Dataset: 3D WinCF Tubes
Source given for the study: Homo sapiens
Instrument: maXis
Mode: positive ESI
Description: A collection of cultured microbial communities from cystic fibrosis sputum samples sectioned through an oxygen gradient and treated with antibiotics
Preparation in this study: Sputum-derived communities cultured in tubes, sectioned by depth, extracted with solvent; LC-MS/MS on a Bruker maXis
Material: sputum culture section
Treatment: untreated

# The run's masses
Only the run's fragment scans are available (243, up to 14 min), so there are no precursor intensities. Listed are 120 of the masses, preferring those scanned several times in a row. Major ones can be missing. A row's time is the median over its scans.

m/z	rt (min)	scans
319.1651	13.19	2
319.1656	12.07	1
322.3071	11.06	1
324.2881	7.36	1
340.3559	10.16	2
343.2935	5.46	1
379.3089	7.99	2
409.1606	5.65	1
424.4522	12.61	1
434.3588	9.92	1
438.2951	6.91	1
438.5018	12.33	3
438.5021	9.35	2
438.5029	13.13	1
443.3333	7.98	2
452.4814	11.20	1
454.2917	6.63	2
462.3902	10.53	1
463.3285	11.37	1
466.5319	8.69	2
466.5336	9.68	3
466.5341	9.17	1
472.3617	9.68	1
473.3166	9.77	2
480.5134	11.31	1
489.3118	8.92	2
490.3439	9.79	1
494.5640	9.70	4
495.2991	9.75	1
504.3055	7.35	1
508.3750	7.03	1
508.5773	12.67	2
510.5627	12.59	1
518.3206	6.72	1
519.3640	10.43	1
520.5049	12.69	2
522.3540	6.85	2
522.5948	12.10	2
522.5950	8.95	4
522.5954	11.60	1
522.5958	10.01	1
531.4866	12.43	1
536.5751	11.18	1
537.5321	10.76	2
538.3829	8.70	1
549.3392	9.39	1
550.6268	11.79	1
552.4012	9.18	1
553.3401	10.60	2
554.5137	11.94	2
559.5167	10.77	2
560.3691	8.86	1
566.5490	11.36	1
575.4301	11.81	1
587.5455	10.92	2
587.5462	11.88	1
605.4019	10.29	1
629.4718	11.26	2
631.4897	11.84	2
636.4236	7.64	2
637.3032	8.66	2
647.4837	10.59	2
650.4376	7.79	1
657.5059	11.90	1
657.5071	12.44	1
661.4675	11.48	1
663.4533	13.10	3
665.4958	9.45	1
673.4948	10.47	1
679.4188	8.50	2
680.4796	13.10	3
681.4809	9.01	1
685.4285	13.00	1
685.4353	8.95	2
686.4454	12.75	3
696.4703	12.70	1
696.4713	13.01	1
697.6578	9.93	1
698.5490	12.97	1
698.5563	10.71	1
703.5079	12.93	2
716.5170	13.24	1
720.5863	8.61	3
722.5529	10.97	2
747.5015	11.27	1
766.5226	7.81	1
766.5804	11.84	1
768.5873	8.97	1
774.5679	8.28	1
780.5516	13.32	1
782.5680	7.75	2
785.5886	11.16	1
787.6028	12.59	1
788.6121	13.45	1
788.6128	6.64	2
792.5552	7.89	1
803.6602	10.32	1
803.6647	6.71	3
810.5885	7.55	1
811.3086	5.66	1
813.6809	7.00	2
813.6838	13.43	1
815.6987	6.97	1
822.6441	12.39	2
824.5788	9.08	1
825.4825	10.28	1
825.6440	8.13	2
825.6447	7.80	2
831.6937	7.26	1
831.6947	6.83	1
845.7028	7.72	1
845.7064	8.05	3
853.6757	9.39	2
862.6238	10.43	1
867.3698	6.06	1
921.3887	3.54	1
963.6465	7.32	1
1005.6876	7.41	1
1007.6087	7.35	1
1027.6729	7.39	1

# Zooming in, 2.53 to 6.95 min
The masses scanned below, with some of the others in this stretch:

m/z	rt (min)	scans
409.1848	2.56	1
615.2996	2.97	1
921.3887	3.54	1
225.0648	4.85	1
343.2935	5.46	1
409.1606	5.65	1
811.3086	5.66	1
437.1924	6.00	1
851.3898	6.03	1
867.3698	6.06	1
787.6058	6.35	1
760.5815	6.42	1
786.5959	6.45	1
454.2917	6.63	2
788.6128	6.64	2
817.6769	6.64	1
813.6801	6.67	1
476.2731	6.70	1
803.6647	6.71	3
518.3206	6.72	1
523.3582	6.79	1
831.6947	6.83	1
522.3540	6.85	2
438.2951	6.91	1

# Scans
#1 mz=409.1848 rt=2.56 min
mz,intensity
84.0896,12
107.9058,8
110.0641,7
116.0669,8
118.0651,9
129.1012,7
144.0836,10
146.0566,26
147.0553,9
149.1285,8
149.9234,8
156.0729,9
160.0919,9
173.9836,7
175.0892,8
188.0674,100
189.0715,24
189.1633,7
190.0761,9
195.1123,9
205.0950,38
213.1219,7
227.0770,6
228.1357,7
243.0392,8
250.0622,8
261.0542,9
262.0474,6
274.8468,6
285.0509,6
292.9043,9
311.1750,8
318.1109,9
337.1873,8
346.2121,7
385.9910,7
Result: Ion formula probably C22H25N4O4+.
Fragment ions:
- 118.0651: C8H8N+
- 129.1012: C6H13N2O+
- 147.0553: C8H7N2O+
- 149.1285: C6H17N2O2+
- 188.0674: C6H10N3O4+
- 189.1633: C14H21+
- 195.1123: C10H15N2O2+
- 205.0950: C11H13N2O2+
- 213.1219: C10H17N2O3+
- 227.0770: C8H11N4O4+
- 243.0392: C12H7N2O4+
- 261.0542: C17H9O3+
- 311.1750: C19H23N2O2+ loss of C3H2N2O2
- 318.1109: C20H16NO3+ loss of C2H9N3O

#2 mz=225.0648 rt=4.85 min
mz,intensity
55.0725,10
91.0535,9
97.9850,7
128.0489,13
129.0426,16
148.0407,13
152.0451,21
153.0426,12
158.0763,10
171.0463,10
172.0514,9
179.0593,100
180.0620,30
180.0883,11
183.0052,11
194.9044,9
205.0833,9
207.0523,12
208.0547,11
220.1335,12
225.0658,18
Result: Likely phenazine-1-carboxylic acid, O=C(O)c1cccc2nc3ccccc3nc12 (C13H8N2O2, [M+H]+).

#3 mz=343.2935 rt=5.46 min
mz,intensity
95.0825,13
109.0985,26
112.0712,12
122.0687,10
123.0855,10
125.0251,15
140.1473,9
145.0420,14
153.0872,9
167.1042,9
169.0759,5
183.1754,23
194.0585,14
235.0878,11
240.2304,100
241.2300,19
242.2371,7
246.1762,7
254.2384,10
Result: The ion is C19H39N2O3+.

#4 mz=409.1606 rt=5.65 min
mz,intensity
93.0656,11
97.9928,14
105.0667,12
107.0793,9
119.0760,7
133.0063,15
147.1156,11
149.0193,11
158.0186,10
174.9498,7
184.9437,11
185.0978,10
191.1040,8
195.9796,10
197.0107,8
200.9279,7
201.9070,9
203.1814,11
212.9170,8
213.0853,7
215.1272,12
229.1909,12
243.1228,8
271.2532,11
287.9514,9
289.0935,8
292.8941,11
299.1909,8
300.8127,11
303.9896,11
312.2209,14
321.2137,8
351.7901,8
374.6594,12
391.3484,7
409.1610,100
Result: Ion formula probably C22H26NaO6+. A better scan would help confirm this.

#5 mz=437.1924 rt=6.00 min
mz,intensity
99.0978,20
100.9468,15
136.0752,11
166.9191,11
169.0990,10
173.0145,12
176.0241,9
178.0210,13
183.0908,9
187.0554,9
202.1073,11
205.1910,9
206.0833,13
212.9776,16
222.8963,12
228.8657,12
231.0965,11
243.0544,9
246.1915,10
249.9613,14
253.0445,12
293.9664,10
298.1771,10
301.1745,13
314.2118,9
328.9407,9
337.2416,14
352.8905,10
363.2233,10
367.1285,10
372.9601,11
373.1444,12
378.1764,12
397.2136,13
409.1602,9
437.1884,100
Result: Ion formula probably C24H30NaO6+. A better scan would help confirm this. Some main peaks are unassigned, so the spectrum may be mixed.

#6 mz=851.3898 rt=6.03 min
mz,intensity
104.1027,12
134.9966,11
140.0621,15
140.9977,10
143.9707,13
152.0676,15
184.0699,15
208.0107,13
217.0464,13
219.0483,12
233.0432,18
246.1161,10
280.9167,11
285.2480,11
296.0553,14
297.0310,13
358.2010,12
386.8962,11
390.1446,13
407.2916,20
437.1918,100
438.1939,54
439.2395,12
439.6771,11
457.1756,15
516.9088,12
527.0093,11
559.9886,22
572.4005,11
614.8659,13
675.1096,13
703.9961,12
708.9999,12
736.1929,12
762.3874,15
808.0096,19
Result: Ion formula probably C48H60NaO12+. A better scan would help confirm this.
Fragment ions:
- 217.0464: C10H10NaO4+

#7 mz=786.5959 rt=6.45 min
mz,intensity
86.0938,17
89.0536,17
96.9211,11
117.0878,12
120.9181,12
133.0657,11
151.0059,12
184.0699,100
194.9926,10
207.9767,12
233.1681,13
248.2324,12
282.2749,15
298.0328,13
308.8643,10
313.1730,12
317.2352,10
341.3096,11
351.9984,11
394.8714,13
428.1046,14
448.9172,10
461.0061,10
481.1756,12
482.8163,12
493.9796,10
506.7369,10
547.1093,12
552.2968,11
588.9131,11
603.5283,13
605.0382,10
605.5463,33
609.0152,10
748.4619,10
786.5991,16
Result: Ion formula probably C44H85NO8P+.

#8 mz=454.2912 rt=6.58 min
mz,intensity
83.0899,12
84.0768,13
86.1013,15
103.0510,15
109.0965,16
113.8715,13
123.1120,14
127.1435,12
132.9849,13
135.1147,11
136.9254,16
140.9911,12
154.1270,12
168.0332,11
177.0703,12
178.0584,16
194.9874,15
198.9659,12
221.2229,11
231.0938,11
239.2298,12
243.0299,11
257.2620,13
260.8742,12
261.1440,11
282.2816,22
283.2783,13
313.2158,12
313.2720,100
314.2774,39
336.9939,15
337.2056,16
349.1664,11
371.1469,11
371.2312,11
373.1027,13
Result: Lipid: LPE 16:0 (C21H44NO7P, [M+H]+). Branching and the place of the chain on the backbone are not determined.
Fragment ions:
- 177.0703: C14H9+
- 313.2720: C19H37O3+
- 371.2312: C20H36O4P+

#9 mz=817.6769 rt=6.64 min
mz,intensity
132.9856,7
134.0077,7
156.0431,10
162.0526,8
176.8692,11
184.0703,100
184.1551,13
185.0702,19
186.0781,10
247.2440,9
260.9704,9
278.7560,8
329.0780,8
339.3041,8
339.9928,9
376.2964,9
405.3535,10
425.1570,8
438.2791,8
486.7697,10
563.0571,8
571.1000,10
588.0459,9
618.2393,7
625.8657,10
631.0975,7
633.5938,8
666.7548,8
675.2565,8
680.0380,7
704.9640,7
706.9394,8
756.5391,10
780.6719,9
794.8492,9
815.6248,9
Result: Ion formula probably C46H94N2O7P+.

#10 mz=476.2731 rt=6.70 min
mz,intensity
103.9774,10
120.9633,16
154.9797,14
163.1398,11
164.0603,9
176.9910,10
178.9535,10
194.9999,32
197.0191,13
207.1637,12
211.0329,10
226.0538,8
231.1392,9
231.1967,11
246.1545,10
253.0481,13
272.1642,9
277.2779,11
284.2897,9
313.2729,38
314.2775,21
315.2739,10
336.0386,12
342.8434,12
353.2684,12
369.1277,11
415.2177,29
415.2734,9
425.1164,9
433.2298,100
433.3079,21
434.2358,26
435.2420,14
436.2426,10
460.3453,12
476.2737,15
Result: Appears at about the same time as scan 8, and together they fit one molecule, C21H44NO7P, as [M+H]+ there and [M+Na]+ here. Tentatively the lipid LPE 16:0 (C21H44NO7P, [M+Na]+).
Fragment ions:
- 176.9910: C3H7NaO5P+
- 211.0329: C4H13NaO6P+
- 313.2729: C19H37O3+
- 415.2177: C19H37NaO6P+ loss of C2H7NO
- 433.2298: C19H39NaO7P+ loss of C2H5N
- 476.2737: precursor

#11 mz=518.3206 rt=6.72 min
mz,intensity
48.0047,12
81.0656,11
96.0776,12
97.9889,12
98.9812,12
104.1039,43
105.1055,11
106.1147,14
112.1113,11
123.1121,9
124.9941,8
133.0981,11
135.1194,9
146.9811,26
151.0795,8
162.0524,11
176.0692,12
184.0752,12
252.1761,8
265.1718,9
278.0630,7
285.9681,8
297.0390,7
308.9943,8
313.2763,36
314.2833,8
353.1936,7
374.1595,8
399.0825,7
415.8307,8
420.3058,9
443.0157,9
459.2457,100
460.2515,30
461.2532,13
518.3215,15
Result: Probably LPC 16:0, C24H50NO7P, as [M+Na]+.
Fragment ions:
- 96.0776: C4H11NNa+
- 112.1113: C7H14N+
- 146.9811: C2H5NaO4P+
- 176.0692: C10H10NO2+
- 459.2457: C21H41NaO7P+ loss of C3H9N
- 518.3215: precursor

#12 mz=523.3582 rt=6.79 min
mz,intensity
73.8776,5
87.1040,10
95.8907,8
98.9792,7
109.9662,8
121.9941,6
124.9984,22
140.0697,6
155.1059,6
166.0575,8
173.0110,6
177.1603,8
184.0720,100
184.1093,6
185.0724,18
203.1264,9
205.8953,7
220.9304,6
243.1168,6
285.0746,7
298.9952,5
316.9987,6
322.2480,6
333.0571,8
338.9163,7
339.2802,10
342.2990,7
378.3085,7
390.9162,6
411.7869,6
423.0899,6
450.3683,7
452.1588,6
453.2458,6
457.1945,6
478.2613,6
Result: Ion formula probably C26H53NO7P+. What was isolated is the M+1 isotope of that ion.

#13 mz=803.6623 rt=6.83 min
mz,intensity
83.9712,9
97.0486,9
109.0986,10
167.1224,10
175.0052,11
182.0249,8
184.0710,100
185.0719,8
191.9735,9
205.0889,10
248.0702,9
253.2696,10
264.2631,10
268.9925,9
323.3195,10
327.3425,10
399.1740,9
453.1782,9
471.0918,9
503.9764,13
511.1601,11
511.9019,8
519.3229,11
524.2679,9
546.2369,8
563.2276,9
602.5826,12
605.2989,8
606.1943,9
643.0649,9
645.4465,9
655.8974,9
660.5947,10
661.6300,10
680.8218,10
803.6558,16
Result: Tentatively the lipid SM 40:0;O4 (C45H93N2O8P, [M+H-H2O]+).
Fragment ions:
- 602.5826: C40H76NO2+
- 661.6300: C39H86N2O3P+
- 803.6558: precursor

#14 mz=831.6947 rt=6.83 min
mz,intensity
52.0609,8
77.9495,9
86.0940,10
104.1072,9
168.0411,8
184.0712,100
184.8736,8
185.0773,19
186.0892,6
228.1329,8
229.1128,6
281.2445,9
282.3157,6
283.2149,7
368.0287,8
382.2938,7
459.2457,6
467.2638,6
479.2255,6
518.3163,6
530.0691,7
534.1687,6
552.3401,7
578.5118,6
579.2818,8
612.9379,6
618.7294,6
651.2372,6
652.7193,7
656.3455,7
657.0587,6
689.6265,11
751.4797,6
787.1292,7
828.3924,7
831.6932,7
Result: Ion formula probably C47H96N2O7P+.
Fragment ions:
- 104.1072: C5H14NO+
- 168.0411: C4H11NO4P+
- 281.2445: C18H33O2+
- 282.3157: C19H40N+
- 382.2938: C22H40NO4+
- 578.5118: C36H68NO4+
- 831.6932: precursor

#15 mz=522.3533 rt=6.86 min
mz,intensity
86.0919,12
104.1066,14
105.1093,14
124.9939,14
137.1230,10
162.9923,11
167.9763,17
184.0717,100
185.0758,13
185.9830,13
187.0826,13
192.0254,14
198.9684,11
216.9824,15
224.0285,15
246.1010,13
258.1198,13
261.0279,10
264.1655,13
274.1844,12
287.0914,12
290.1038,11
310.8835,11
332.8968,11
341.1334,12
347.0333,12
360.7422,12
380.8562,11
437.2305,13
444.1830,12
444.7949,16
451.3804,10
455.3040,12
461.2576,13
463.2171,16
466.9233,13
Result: Ion formula probably C26H53NO7P+. Some main peaks are unassigned, so the spectrum may be mixed.

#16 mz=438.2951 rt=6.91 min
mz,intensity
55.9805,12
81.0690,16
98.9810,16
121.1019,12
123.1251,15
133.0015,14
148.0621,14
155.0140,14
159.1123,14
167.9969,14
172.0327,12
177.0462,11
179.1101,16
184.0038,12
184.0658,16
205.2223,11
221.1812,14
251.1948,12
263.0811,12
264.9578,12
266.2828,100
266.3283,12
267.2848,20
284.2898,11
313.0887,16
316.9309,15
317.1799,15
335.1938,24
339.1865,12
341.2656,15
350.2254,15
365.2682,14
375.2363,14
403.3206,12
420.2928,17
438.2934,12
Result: The ion is C21H45NO6P+. A better scan would help confirm this.

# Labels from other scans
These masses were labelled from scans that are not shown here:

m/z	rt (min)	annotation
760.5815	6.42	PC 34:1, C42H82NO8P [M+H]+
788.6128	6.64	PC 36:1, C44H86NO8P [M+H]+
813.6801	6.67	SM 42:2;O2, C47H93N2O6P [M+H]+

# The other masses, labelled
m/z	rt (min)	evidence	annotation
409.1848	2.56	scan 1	tentatively C22H25N4O4+
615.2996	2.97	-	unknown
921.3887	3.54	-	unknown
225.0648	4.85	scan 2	likely phenazine-1-carboxylic acid, C13H8N2O2 [M+H]+
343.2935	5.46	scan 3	probably C19H39N2O3+
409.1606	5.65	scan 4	tentatively C22H26NaO6+
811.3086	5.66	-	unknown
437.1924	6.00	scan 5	tentatively C24H30NaO6+ (the spectrum may be mixed)
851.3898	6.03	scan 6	tentatively C48H60NaO12+
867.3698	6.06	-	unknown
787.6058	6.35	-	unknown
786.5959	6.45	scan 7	tentatively C44H85NO8P+
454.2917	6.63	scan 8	LPE 16:0, C21H44NO7P [M+H]+
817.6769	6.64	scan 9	tentatively C46H94N2O7P+
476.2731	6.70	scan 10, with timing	probably [M+Na]+ of the molecule that gives 454.2917 (LPE 16:0)
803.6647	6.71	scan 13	tentatively SM 40:0;O4, C45H93N2O8P [M+H-H2O]+
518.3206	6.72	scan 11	likely LPC 16:0, C24H50NO7P [M+Na]+
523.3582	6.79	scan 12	perhaps an isotope peak of C26H53NO7P+
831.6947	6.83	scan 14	tentatively C47H96N2O7P+
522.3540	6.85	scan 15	tentatively C26H53NO7P+ (the spectrum may be mixed)
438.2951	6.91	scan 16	probably C21H45NO6P+

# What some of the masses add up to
- At 6.63 min, 2 masses probably come from one molecule, LPE 16:0 (C21H44NO7P): 454.2917 [M+H]+ and 476.2731 [M+Na]+.